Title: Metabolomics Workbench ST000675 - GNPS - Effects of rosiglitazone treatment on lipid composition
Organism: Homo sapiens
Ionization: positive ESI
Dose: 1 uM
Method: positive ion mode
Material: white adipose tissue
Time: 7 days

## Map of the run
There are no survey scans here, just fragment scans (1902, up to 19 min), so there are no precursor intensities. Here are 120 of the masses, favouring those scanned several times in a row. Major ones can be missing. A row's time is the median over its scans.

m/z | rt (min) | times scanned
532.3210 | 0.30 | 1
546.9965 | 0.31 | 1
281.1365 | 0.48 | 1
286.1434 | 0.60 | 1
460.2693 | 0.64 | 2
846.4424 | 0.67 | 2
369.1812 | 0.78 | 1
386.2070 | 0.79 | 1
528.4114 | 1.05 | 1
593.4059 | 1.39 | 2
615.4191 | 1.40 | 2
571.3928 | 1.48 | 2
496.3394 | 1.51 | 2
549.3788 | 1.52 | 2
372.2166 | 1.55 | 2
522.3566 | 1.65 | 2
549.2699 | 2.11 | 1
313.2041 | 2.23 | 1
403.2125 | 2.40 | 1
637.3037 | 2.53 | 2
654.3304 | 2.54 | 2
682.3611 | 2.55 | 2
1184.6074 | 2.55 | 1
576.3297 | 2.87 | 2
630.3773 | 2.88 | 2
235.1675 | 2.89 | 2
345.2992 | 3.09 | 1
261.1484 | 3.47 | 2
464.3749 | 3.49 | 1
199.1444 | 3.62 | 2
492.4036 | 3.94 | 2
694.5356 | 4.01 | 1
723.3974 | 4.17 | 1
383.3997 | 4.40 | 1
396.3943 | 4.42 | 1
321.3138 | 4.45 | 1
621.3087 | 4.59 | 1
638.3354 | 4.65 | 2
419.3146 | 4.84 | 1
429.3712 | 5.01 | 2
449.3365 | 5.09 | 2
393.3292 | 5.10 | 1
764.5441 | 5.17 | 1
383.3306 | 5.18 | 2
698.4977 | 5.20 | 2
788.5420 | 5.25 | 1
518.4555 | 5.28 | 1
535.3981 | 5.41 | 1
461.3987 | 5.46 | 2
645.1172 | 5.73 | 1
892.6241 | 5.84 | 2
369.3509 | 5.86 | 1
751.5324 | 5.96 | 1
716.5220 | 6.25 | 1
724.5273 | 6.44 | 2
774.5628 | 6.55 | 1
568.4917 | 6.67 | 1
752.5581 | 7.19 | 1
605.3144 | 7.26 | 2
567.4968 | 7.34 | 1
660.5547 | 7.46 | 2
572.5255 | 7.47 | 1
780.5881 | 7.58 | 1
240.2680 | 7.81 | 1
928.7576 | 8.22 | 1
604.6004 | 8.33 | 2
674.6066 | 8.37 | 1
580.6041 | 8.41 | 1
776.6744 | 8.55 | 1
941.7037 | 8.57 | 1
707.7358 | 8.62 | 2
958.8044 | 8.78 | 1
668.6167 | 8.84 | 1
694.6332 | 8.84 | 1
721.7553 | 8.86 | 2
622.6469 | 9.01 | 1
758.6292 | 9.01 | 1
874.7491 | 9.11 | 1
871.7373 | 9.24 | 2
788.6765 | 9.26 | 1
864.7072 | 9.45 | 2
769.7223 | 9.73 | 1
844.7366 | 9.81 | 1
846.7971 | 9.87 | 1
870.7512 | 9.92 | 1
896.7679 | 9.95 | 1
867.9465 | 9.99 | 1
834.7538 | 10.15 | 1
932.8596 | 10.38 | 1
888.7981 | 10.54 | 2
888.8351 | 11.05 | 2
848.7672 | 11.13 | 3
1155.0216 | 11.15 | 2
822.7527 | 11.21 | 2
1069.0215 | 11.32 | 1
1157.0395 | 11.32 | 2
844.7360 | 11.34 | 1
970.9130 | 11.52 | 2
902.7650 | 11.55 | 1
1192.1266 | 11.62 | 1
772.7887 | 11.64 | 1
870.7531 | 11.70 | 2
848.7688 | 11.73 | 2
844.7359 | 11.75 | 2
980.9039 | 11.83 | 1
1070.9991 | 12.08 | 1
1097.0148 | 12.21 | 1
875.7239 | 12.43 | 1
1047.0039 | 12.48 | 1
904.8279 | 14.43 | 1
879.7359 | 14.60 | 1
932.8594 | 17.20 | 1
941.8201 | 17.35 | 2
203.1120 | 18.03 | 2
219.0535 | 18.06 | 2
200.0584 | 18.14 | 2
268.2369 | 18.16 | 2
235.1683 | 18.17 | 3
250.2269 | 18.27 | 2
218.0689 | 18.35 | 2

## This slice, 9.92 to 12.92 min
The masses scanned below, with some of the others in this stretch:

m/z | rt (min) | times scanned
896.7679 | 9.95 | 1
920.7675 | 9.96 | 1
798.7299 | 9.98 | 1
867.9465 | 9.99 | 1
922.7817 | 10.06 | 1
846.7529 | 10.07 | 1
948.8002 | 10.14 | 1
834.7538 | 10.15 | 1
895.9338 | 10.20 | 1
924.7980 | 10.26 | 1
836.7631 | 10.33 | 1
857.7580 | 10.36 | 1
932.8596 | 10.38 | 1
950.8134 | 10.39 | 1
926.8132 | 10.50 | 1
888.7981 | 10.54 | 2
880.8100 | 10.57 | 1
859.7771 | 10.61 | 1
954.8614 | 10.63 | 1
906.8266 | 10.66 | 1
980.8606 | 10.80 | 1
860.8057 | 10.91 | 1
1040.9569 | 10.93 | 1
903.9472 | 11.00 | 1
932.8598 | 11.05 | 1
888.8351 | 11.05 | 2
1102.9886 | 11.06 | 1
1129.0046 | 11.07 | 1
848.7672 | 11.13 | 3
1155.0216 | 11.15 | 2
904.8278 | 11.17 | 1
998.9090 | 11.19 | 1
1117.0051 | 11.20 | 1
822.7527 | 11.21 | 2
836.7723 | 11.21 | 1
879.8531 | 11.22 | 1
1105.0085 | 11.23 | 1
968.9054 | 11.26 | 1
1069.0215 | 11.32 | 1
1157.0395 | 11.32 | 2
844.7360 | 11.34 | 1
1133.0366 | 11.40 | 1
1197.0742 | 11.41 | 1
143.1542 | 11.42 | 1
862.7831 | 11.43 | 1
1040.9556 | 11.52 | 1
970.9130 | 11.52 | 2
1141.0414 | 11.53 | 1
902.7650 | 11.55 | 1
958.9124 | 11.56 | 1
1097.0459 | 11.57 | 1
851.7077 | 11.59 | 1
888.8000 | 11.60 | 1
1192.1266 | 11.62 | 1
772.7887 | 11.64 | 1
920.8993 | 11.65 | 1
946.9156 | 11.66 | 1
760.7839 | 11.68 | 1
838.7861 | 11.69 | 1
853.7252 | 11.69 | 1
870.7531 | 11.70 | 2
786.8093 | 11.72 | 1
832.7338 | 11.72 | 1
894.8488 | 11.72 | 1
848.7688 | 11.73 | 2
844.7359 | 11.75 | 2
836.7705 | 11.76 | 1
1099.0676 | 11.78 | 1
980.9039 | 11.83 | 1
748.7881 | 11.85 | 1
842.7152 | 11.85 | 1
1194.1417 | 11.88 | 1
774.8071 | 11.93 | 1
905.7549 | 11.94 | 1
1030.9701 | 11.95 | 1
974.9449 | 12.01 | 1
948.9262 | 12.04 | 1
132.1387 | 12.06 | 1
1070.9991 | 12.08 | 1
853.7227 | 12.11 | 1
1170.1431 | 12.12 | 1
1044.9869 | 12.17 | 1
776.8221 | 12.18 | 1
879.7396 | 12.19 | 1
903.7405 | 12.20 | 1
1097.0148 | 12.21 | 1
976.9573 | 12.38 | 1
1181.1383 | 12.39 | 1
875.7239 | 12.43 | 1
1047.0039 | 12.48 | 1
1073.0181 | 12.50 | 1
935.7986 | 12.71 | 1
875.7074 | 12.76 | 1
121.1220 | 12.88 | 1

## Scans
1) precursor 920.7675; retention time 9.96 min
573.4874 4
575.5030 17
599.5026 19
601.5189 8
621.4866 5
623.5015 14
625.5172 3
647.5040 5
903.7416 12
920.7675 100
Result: Lipid: TG 56:8 (C59H98O6, [M+NH4]+).

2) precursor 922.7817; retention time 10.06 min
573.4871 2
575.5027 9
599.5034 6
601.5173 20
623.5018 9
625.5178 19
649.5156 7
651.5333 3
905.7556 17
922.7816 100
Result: Lipid: TG 56:7 (C59H100O6, [M+NH4]+).

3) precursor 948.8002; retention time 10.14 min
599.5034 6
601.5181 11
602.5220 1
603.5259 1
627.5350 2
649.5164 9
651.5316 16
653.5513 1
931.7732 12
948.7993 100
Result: Level 3: TG 58:8 | C61H102O6 | [M+NH4]+.

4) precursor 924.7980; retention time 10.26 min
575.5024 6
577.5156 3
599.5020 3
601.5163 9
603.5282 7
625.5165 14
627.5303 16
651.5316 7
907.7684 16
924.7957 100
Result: The ion is best explained as C59H106NO6+.

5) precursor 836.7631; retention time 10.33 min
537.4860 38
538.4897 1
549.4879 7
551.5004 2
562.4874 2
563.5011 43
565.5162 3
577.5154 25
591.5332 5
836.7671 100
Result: Likely formula C52H98O6 ([M+NH4]+, ion C52H102NO6+). (p = 0.99)

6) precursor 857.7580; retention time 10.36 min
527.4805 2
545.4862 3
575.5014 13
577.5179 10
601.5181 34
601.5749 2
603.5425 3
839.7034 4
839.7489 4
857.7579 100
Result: Ion formula probably C55H101O6+.

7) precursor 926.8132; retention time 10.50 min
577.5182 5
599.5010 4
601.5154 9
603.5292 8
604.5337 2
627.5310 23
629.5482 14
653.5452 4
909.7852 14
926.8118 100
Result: Composition C59H108NO6+; not identified further.

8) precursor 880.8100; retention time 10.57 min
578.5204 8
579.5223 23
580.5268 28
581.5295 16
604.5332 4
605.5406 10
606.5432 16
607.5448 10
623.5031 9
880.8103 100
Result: Ion formula probably C55H108NO6+. The selected precursor is its M+2 isotope peak.

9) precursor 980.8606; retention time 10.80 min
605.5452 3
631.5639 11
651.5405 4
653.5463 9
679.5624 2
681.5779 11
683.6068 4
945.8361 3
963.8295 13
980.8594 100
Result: Composition C63H114NO6+; not identified further.

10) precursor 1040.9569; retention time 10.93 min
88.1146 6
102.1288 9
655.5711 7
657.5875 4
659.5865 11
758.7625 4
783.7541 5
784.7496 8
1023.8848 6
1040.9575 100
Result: Ion formula probably C67H126NO6+. (p = 0.83)

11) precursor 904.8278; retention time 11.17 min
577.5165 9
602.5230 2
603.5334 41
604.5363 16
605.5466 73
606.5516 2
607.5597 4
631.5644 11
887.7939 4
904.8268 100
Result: Ion formula probably C57H108NO6+. The selected precursor is its M+2 isotope peak.

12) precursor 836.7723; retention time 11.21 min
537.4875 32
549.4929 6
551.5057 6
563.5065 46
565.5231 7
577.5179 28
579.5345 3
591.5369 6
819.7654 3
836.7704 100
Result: Lipid: TG 49:1 (C52H98O6, [M+NH4]+). Only the total of carbons and double bonds is known.

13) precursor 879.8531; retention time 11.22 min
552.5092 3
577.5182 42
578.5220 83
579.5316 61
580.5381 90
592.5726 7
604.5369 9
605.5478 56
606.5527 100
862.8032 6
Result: Ion formula probably C56H112NO5+. The selected precursor is its M+1 isotope peak.

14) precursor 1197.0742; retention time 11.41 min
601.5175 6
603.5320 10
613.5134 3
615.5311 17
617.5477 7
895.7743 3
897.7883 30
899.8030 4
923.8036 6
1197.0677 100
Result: Tentatively CCCCCCCCC=CCCCCCCCC(=O)OCC(OC(=O)CCCCCCCC=CCCCCCCCC)C(COC(=O)CCCCCCCC=CCCCCCCCC)OC(=O)CCCCCCCC=CCCCCCCCC or a related isomer (C76H138O8, [M+NH4]+).

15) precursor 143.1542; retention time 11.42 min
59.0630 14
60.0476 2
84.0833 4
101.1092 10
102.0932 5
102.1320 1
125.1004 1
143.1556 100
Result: Ion formula probably C8H19N2+. This spectrum alone may not be enough to confirm it.

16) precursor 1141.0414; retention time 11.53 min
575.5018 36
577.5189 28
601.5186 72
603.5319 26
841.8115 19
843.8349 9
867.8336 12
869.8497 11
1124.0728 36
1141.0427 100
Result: Ion formula probably C73H138NO7+. Another ion of the same compound would help confirm this. Much of the strong signal is not assigned to this ion.

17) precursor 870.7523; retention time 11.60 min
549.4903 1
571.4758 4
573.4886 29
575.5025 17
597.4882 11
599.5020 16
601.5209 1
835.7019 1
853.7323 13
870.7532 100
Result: triacylglycerol; TG 52:5; C55H96O6; [M+NH4]+. Sum composition; the individual chains are not resolved.

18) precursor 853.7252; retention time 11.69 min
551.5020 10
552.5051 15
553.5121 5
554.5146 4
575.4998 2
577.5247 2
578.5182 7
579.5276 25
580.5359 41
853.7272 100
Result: Elutes with scan 17, and the two masses fit one molecule, C55H96O6, as [M+NH4]+ there and [M+H]+ here. Without that clue: Composition C53H98NaO6+; not identified further. Another ion of the same compound would help confirm this.

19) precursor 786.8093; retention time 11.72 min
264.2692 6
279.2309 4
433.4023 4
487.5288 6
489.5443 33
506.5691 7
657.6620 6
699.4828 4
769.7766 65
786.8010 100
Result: Unassigned.

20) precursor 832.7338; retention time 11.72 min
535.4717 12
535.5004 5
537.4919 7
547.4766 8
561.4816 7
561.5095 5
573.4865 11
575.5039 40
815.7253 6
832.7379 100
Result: triacylglycerol; TG 49:3; C52H94O6; [M+NH4]+.

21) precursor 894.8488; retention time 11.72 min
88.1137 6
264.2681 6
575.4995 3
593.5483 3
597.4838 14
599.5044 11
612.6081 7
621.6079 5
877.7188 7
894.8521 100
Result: Ion formula probably C56H112NO6+.

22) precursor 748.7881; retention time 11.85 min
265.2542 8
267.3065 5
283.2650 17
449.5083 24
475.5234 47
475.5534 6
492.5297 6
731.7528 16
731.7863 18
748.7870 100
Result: Composition C50H102NO2+; not identified further. (p = 0.92)

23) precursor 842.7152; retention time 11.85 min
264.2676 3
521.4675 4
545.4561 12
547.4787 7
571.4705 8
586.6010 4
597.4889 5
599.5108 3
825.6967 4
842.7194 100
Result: Composition C53H96NO6+; not identified further. (p = 1.00)

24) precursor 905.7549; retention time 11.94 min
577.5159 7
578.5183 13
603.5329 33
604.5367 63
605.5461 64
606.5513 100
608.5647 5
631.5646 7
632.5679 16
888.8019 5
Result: Ion formula probably C59H101O6+. Another ion of the same compound would help confirm this.

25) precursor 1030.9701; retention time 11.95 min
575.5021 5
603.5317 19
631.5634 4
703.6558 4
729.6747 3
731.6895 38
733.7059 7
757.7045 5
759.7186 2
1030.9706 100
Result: Ion formula probably C66H128NO6+.

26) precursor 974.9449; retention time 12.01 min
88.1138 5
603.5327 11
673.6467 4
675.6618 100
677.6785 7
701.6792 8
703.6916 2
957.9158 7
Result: Ion formula probably C63H124NO5+.

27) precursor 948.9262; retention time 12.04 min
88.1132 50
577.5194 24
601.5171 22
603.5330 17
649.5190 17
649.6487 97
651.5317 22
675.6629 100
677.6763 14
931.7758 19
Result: Composition C61H122NO5+; not identified further. This scan alone may not settle the call. (p = 0.97)

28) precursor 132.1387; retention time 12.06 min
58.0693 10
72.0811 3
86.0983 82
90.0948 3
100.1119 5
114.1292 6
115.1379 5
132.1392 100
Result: Precursor loses C2H6O to 86.0983. Fragments with one fitting formula: 100.1119 C6H14N+.

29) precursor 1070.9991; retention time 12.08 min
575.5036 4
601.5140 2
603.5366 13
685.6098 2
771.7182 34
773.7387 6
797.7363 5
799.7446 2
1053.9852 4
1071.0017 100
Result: Composition C69H132NO6+; not identified further.

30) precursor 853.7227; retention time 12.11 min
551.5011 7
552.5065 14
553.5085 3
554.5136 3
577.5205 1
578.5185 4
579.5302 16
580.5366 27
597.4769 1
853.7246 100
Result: Ion formula probably C53H98NaO6+. Another ion of the same compound would help confirm this.

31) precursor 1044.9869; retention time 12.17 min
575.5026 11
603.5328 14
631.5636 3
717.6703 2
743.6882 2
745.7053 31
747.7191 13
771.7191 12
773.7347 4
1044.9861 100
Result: Ion formula probably C67H130NO6+.

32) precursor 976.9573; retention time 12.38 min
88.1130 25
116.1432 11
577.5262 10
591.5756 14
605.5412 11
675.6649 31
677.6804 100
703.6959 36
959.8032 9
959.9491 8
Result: Ion formula probably C63H126NO5+. (p = 0.87)

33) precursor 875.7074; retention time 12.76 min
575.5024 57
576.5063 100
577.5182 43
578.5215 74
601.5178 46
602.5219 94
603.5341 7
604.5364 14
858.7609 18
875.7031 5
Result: Ion formula probably C55H96NaO6+. This spectrum alone may not be enough to confirm it. (p = 0.63)

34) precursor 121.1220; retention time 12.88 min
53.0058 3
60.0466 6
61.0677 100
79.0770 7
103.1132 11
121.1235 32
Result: Ion formula probably C6H17O2+. Much of the strong signal is not assigned to this ion.

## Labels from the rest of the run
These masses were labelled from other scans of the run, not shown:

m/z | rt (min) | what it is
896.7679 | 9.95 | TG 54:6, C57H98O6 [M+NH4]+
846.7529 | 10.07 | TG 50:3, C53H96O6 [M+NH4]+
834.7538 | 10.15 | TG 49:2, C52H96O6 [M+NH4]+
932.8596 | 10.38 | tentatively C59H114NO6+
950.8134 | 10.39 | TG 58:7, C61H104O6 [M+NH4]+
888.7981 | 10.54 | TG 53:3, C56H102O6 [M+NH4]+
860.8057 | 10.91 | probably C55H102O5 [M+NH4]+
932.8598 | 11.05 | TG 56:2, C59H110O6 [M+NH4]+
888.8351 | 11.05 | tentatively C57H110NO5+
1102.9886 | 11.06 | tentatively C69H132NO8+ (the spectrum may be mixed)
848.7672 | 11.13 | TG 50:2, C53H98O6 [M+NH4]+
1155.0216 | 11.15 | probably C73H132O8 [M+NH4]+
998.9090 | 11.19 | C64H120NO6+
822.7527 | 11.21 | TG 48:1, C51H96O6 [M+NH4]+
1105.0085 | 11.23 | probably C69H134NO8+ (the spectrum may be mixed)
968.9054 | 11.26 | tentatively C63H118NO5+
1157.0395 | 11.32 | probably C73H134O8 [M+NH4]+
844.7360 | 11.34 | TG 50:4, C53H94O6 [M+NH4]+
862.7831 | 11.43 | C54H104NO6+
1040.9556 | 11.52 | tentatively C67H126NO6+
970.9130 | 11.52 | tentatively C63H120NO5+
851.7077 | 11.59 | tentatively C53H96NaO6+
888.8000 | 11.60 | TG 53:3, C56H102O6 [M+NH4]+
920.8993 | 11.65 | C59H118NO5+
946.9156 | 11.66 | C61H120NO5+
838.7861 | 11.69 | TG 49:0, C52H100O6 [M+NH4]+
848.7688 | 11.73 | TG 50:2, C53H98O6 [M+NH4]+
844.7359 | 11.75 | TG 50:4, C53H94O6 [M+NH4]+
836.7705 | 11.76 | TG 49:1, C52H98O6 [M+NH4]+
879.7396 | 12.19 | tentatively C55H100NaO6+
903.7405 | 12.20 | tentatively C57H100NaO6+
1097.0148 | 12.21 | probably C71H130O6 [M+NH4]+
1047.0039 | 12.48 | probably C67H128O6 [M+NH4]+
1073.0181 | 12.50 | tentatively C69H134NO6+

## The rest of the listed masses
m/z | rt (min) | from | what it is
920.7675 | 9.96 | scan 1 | TG 56:8, C59H98O6 [M+NH4]+
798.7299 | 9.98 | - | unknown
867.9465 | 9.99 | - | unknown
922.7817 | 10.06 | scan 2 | TG 56:7, C59H100O6 [M+NH4]+
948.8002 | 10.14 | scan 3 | TG 58:8, C61H102O6 [M+NH4]+
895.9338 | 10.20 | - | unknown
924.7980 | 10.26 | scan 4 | C59H106NO6+
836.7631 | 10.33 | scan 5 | probably C52H98O6 [M+NH4]+
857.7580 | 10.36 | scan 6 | tentatively C55H101O6+
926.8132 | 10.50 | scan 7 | probably C59H108NO6+
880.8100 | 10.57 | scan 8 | perhaps an isotope peak of C55H108NO6+
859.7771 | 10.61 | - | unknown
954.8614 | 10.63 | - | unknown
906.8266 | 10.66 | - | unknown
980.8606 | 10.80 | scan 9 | probably C63H114NO6+
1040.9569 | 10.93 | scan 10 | tentatively C67H126NO6+
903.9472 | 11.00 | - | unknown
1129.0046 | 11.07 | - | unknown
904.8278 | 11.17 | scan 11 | perhaps an isotope peak of C57H108NO6+
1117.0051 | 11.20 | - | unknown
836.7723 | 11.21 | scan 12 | TG 49:1, C52H98O6 [M+NH4]+
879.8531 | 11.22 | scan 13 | perhaps an isotope peak of C56H112NO5+
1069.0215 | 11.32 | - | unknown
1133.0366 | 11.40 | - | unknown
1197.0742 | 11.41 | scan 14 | tentatively CCCCCCCCC=CCCCCCCCC(=O)OCC(OC(=O)CCCCCCCC=CCCCCCCCC)C(COC(=O)CCCCCCCC=CCCCCCCCC)OC(=O)CCCCCCCC=CCCCCCCCC or an isomer, C76H138O8 [M+NH4]+
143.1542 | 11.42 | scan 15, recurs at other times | tentatively C8H19N2+ (perhaps background, or a peak's tail)
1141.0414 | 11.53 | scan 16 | tentatively C73H138NO7+ (the spectrum may be mixed)
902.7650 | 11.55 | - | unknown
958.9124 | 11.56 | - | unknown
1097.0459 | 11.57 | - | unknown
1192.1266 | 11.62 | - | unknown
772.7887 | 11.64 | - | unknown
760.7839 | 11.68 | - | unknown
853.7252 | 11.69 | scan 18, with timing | probably C53H98NaO6+, though it may just be [M+H]+ of the molecule that gives 870.7531 (TG 52:5)
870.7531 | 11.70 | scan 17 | TG 52:5, C55H96O6 [M+NH4]+
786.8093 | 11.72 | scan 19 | unknown
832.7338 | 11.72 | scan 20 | TG 49:3, C52H94O6 [M+NH4]+
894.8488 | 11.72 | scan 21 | tentatively C56H112NO6+
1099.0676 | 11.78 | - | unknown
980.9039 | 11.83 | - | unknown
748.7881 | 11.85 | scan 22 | C50H102NO2+
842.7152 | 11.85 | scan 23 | C53H96NO6+
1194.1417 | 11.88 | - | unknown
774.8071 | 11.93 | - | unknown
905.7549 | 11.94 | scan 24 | tentatively C59H101O6+
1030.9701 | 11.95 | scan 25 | tentatively C66H128NO6+
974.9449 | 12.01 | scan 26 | tentatively C63H124NO5+
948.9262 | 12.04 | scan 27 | probably C61H122NO5+
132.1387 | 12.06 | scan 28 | unknown
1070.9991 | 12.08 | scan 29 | probably C69H132NO6+
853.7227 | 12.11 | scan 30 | tentatively C53H98NaO6+
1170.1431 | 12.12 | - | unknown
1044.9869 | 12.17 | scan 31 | tentatively C67H130NO6+
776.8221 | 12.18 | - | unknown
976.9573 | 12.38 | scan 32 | tentatively C63H126NO5+
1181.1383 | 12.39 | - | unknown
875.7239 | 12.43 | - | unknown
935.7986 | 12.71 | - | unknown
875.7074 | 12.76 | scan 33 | tentatively C55H96NaO6+
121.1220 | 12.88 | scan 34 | tentatively C6H17O2+ (the spectrum may be mixed)